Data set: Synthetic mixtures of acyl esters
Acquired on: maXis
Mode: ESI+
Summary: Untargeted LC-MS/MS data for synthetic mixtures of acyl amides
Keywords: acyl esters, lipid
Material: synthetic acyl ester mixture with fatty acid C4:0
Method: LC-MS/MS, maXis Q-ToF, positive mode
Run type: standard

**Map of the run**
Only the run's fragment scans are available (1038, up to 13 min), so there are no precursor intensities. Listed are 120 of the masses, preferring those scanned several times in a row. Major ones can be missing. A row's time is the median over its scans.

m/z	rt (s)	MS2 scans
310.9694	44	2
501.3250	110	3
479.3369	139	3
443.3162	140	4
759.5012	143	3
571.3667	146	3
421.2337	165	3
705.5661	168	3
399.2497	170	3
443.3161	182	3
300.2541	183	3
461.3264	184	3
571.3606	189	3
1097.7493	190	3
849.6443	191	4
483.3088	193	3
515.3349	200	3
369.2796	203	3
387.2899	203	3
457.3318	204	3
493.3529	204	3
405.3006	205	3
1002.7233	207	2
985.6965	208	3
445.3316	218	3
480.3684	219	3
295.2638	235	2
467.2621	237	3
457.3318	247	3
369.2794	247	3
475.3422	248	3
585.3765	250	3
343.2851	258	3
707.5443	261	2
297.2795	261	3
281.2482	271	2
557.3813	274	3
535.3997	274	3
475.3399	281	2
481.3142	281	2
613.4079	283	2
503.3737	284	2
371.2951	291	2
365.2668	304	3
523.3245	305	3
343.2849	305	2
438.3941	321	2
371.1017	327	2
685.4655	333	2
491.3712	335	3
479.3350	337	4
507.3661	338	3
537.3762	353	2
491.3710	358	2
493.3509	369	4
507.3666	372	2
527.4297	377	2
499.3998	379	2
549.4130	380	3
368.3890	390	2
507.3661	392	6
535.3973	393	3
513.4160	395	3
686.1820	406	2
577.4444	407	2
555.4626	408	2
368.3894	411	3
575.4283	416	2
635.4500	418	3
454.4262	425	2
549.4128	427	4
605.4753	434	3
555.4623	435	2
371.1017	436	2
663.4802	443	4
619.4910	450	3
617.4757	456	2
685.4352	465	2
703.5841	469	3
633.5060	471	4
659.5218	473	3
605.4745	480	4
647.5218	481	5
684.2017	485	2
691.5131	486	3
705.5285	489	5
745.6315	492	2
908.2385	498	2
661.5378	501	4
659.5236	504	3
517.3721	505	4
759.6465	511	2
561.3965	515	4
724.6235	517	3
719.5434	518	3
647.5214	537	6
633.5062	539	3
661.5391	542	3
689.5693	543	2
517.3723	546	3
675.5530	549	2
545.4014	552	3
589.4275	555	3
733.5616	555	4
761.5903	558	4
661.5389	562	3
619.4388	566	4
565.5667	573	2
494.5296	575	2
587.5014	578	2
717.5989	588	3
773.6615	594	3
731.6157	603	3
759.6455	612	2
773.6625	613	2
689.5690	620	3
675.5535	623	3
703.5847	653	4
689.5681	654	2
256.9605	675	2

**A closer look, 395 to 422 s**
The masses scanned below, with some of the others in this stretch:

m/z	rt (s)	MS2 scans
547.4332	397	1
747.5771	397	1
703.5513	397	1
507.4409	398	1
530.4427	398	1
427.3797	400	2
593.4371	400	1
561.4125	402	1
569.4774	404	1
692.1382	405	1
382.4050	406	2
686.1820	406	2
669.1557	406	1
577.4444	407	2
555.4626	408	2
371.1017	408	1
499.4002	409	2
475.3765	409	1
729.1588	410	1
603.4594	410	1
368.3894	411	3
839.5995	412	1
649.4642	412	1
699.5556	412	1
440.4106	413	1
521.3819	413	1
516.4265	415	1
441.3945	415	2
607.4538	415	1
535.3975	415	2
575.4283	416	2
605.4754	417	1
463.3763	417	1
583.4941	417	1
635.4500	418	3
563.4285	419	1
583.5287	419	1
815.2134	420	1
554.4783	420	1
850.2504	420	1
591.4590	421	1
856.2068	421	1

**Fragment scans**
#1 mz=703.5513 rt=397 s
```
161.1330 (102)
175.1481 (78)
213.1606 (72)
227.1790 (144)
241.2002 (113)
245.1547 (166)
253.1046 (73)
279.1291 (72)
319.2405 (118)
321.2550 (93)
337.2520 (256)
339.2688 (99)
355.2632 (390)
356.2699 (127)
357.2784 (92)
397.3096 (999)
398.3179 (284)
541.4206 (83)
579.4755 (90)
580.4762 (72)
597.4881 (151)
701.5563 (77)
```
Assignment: Tentative composition C43H75O7+. Estimated probability 0.65.
Fragment ions:
597.4881 C39H65O4+
398.3179 C27H42O2+•
397.3096 C27H41O2+
357.2784 C24H37O2+
356.2699 C24H36O2+•
355.2632 C24H35O2+
339.2688 C24H35O+
337.2520 C24H33O+
319.2405 C24H31+
227.1790 C17H23+
175.1481 C13H19+
161.1330 C12H17+

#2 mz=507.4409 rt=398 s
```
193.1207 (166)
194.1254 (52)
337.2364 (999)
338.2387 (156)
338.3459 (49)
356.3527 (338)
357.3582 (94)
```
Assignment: Composition C32H59O4+; not identified further. Estimated probability 0.98. Class: Fatty Acyls. A better scan would help confirm this.
Fragment ions:
337.2364 C20H33O4+

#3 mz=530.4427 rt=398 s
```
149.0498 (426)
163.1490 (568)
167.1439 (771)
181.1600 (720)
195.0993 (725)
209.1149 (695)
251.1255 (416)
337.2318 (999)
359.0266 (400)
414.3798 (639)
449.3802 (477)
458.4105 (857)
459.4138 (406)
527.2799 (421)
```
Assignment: Tentative composition C30H60NO6+. Another ion of the same compound would help confirm this.

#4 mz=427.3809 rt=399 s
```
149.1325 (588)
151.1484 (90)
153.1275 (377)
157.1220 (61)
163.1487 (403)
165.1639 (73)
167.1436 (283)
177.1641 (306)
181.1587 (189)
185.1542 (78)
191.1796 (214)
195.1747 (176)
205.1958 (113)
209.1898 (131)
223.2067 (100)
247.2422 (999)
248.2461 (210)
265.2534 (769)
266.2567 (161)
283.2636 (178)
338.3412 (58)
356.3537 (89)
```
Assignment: Composition C26H51O4+; not identified further. Estimated probability 1.00. Class: Fatty Acyls.
Fragment ions:
283.2636 C18H35O2+
265.2534 C18H33O+
209.1898 C14H25O+
195.1747 C13H23O+
191.1796 C14H23+
185.1542 C11H21O2+
181.1587 C12H21O+
177.1641 C13H21+
167.1436 C11H19O+
165.1639 C12H21+
163.1487 C12H19+
157.1220 C9H17O2+
153.1275 C10H17O+
151.1484 C11H19+
149.1325 C11H17+

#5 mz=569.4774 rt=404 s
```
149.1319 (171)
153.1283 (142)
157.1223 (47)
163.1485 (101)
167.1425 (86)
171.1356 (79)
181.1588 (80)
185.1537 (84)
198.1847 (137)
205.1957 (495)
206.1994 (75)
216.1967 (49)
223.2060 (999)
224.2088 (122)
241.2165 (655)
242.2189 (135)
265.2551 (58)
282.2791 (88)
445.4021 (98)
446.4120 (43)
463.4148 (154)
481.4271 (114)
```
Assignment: C34H65O6+; most likely C34H64O6 as [M+H]+. No structure assigned. Estimated probability 0.76. Class: Fatty Acyls.
Fragment ions:
463.4148 C30H55O3+
241.2165 C15H29O2+
223.2060 C15H27O+
205.1957 C15H25+
185.1537 C11H21O2+
181.1588 C12H21O+
167.1425 C11H19O+
163.1485 C12H19+
157.1223 C9H17O2+
149.1319 C11H17+

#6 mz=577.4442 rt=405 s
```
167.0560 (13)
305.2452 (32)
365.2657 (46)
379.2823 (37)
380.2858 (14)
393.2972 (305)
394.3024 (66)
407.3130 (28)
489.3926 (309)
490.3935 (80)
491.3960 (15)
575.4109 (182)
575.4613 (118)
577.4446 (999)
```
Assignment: Tentative composition C33H62NaO6+.
Fragment ions:
577.4446 precursor
393.2972 C22H42NaO4+
365.2657 C20H38NaO4+
305.2452 C18H34NaO2+

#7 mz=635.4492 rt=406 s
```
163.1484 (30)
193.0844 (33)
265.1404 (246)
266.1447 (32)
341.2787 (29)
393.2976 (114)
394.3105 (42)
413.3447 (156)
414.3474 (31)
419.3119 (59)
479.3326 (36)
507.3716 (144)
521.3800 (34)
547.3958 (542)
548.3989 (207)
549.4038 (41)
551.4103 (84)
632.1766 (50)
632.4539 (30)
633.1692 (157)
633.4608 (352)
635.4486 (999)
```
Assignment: Tentative composition C35H64NaO8+. A better scan would help confirm this.

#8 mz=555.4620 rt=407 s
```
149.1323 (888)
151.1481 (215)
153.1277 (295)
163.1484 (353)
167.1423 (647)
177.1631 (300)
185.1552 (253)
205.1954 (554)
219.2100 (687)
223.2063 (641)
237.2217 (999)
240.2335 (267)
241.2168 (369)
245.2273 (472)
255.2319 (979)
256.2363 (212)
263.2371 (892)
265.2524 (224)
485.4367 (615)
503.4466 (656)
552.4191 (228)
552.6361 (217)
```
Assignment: C33H63O6+; most likely C33H62O6 as [M+H]+. No structure assigned. Estimated probability 0.94. Class: Fatty Acyls.
Fragment ions:
265.2524 C18H33O+
263.2371 C18H31O+
255.2319 C16H31O2+
241.2168 C15H29O2+
237.2217 C16H29O+
223.2063 C15H27O+
219.2100 C16H27+
205.1954 C15H25+
177.1631 C13H21+
167.1423 C11H19O+
163.1484 C12H19+
153.1277 C10H17O+
151.1481 C11H19+
149.1323 C11H17+

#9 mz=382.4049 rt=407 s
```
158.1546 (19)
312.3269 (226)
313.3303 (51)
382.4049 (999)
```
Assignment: [M+H]+ of C25H51NO; probably amylamine-C20:0, CCCCCCCCCCCCCCCCCCCC(=O)NCCCCC or a near isomer. Estimated probability 0.84. Class: Fatty Acyls.
Fragment ions:
382.4049 precursor
312.3269 C20H42NO+ (C5H10 lost)
158.1546 C9H20NO+
Possible structures for C25H51NO [M+H]+ (probability):
amylamine-C20:0, CCCCCCCCCCCCCCCCCCCC(=O)NCCCCC 0.23
CCCCCCCCCCCCCCCCCCCC(=O)NCC(C)CC (in silico) 0.05
CCCCCCCCCCCCCCCCCCCC(=O)NCCC(C)C (in silico) 0.03
other 0.69

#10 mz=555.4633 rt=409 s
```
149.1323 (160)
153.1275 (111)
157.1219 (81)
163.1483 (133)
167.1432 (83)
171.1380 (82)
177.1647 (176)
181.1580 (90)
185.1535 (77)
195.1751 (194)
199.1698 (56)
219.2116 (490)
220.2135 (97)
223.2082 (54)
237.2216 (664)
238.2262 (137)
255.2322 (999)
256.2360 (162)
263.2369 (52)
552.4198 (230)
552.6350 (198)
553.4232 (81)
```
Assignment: C33H63O6+; most likely C33H62O6 as [M+H]+. No structure assigned. Estimated probability 0.93. Class: Fatty Acyls.
Fragment ions:
263.2369 C18H31O+
255.2322 C16H31O2+
237.2216 C16H29O+
199.1698 C12H23O2+
185.1535 C11H21O2+
181.1580 C12H21O+
171.1380 C10H19O2+
167.1432 C11H19O+
163.1483 C12H19+
157.1219 C9H17O2+
153.1275 C10H17O+
149.1323 C11H17+

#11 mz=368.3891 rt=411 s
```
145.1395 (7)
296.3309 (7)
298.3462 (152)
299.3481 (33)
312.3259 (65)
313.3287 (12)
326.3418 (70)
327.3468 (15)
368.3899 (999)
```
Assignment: C24H50NO+; most likely C24H49NO as [M+H]+. No structure assigned. Estimated probability 0.81.
Fragment ions:
368.3899 precursor
326.3418 C21H44NO+ (C3H6 lost)
312.3259 C20H42NO+ (C4H8 lost)
298.3462 C20H44N+ (C4H6O lost)
296.3309 C20H42N+ (C4H8O lost)

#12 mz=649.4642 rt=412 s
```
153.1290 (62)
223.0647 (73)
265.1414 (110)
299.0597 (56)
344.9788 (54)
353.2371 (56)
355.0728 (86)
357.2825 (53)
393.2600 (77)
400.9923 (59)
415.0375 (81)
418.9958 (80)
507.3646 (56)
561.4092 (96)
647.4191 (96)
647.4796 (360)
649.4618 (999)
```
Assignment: Tentative composition C36H66NaO8+. Another ion of the same compound would help confirm this.

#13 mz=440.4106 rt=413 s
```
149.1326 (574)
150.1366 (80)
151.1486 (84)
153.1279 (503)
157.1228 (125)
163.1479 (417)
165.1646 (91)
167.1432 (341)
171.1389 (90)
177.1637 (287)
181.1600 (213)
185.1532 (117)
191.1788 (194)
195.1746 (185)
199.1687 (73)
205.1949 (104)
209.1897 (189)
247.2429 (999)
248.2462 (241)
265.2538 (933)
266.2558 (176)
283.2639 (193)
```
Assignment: Composition C27H54NO3+; not identified further. A better scan would help confirm this. Estimated probability 0.91.
Fragment ions:
283.2639 C18H35O2+
209.1897 C14H25O+
205.1949 C15H25+
199.1687 C12H23O2+
195.1746 C13H23O+
191.1788 C14H23+
185.1532 C11H21O2+
177.1637 C13H21+
167.1432 C11H19O+
163.1479 C12H19+
157.1228 C9H17O2+
153.1279 C10H17O+
151.1486 C11H19+
149.1326 C11H17+

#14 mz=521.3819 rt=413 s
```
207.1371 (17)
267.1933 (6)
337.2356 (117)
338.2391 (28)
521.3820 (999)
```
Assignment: Tentative composition C29H54NaO6+. Estimated probability 0.76.
Fragment ions:
521.3820 precursor
267.1933 C14H28NaO3+
207.1371 C13H19O2+

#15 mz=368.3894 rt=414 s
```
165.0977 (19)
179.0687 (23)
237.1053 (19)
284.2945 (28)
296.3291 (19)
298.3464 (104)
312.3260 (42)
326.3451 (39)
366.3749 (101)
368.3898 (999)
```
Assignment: Tentative composition C24H50NO+.

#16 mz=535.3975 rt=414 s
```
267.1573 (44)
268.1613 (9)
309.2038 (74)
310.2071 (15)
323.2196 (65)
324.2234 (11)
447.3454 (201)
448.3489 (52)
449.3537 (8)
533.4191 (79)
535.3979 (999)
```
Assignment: Tentative composition C30H56NaO6+. A better scan would help confirm this. Estimated probability 0.78.
Fragment ions:
535.3979 precursor
309.2038 C16H30NaO4+
267.1573 C13H24NaO4+

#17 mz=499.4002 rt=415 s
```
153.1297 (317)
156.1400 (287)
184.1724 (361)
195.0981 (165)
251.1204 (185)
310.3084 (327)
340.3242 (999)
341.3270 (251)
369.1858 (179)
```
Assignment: Composition C29H55O6+; not identified further. A better scan would help confirm this. Much of the strong signal is not assigned to this ion.

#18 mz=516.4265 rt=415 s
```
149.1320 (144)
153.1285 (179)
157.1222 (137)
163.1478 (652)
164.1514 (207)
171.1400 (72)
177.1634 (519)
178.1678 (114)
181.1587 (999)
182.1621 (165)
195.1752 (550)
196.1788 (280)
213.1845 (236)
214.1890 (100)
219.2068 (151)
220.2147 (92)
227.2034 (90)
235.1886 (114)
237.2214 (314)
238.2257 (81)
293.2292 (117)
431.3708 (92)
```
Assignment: Tentative composition C29H58NO6+. Estimated probability 0.80.
Fragment ions:
431.3708 C25H51O5+ (C4H7NO lost)
237.2214 C16H29O+
213.1845 C13H25O2+
181.1587 C12H21O+
177.1634 C13H21+
163.1478 C12H19+
157.1222 C9H17O2+
149.1320 C11H17+

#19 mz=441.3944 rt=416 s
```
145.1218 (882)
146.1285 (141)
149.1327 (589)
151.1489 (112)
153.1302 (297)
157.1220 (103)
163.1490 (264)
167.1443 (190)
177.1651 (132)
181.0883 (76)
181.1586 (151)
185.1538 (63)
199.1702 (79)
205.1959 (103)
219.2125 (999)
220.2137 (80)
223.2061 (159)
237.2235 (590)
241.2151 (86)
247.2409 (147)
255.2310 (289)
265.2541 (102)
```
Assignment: Composition C27H53O4+; not identified further. A better scan would help confirm this.

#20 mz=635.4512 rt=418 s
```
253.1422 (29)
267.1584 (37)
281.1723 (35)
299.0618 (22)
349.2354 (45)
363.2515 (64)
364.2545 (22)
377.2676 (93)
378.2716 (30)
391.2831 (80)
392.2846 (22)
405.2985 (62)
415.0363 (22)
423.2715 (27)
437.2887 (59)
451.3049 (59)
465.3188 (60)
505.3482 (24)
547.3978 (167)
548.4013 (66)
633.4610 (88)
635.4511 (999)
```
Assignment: C35H64NaO8+; most likely C35H64O8 as [M+Na]+. No structure assigned. A better scan would help confirm this. Estimated probability 0.80.
Fragment ions:
635.4511 precursor
505.3482 C28H50NaO6+
451.3049 C26H43O6+
437.2887 C25H41O6+
377.2676 C23H37O4+
281.1723 C14H26NaO4+
267.1584 C15H23O4+
253.1422 C14H21O4+

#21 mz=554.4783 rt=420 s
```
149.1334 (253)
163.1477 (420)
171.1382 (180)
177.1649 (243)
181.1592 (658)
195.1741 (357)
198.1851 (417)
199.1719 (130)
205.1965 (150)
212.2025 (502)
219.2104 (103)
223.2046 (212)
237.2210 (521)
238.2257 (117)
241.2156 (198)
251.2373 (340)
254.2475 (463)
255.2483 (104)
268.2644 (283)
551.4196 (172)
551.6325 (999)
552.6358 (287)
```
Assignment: Tentative composition C33H64NO5+. Estimated probability 0.61.
Fragment ions:
254.2475 C16H32NO+
251.2373 C17H31O+
241.2156 C15H29O2+
237.2210 C16H29O+
223.2046 C15H27O+
219.2104 C16H27+
198.1851 C12H24NO+
195.1741 C13H23O+
181.1592 C12H21O+
171.1382 C10H19O2+
163.1477 C12H19+
Possible structures for C33H63NO5 [M+H]+ (probability):
2-(7-nonadecanoyloxydodecanoylamino)acetic acid, CCCCCCCCCCCCCCCCCCC(=O)OC(CCCCC)CCCCCC(=O)NCC(=O)O 0.05
2-(8-hexadecanoyloxypentadecanoylamino)acetic acid, CCCCCCCCCCCCCCCC(=O)OC(CCCCCCC)CCCCCCC(=O)NCC(=O)O 0.04
2-(7-octadecanoyloxytridecanoylamino)acetic acid, CCCCCCCCCCCCCCCCCC(=O)OC(CCCCCC)CCCCCC(=O)NCC(=O)O 0.04
2-(9-undecanoyloxyicosanoylamino)acetic acid, CCCCCCCCCCCC(CCCCCCCC(=O)NCC(=O)O)OC(=O)CCCCCCCCCC 0.04
2-(9-decanoyloxyhenicosanoylamino)acetic acid, CCCCCCCCCCCCC(CCCCCCCC(=O)NCC(=O)O)OC(=O)CCCCCCCCC 0.03
other 0.80

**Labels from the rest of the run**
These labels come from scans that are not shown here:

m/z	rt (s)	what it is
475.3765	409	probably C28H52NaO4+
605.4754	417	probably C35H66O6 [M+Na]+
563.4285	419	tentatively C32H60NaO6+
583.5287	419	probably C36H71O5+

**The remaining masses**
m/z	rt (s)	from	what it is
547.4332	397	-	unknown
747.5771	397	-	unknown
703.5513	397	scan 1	tentatively C43H75O7+
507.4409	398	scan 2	probably C32H59O4+
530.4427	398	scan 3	tentatively C30H60NO6+
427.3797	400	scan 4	C26H51O4+
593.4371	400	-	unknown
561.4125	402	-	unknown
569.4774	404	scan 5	probably C34H64O6 [M+H]+
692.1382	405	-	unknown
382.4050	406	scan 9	likely amylamine-C20:0 or an isomer, C25H51NO [M+H]+
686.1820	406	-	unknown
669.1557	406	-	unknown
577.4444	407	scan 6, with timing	probably [M+Na]+ of the molecule that gives 555.4626 (C33H62O6)
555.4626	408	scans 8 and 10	probably C33H62O6 [M+H]+
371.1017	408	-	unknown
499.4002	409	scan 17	probably C29H55O6+ (the spectrum may be mixed)
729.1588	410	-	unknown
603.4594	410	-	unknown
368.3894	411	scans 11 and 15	probably C24H49NO [M+H]+
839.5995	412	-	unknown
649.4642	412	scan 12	tentatively C36H66NaO8+
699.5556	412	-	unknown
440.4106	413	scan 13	probably C27H54NO3+
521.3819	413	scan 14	tentatively C29H54NaO6+
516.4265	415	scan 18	tentatively C29H58NO6+
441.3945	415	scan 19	probably C27H53O4+
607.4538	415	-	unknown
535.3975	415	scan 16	tentatively C30H56NaO6+
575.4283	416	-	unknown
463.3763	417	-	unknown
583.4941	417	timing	probably [M+H]+ of the molecule that gives 605.4754 (C35H66O6)
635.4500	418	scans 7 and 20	probably C35H64O8 [M+Na]+
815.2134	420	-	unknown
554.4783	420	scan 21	tentatively C33H64NO5+
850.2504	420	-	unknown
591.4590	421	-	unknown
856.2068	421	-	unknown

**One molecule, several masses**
- At 408 s, 2 masses probably come from one molecule, C33H62O6: 555.4626 [M+H]+ and 577.4444 [M+Na]+.
- At 417 s, 2 masses probably come from one molecule, C35H66O6: 605.4754 [M+Na]+ and 583.4941 [M+H]+.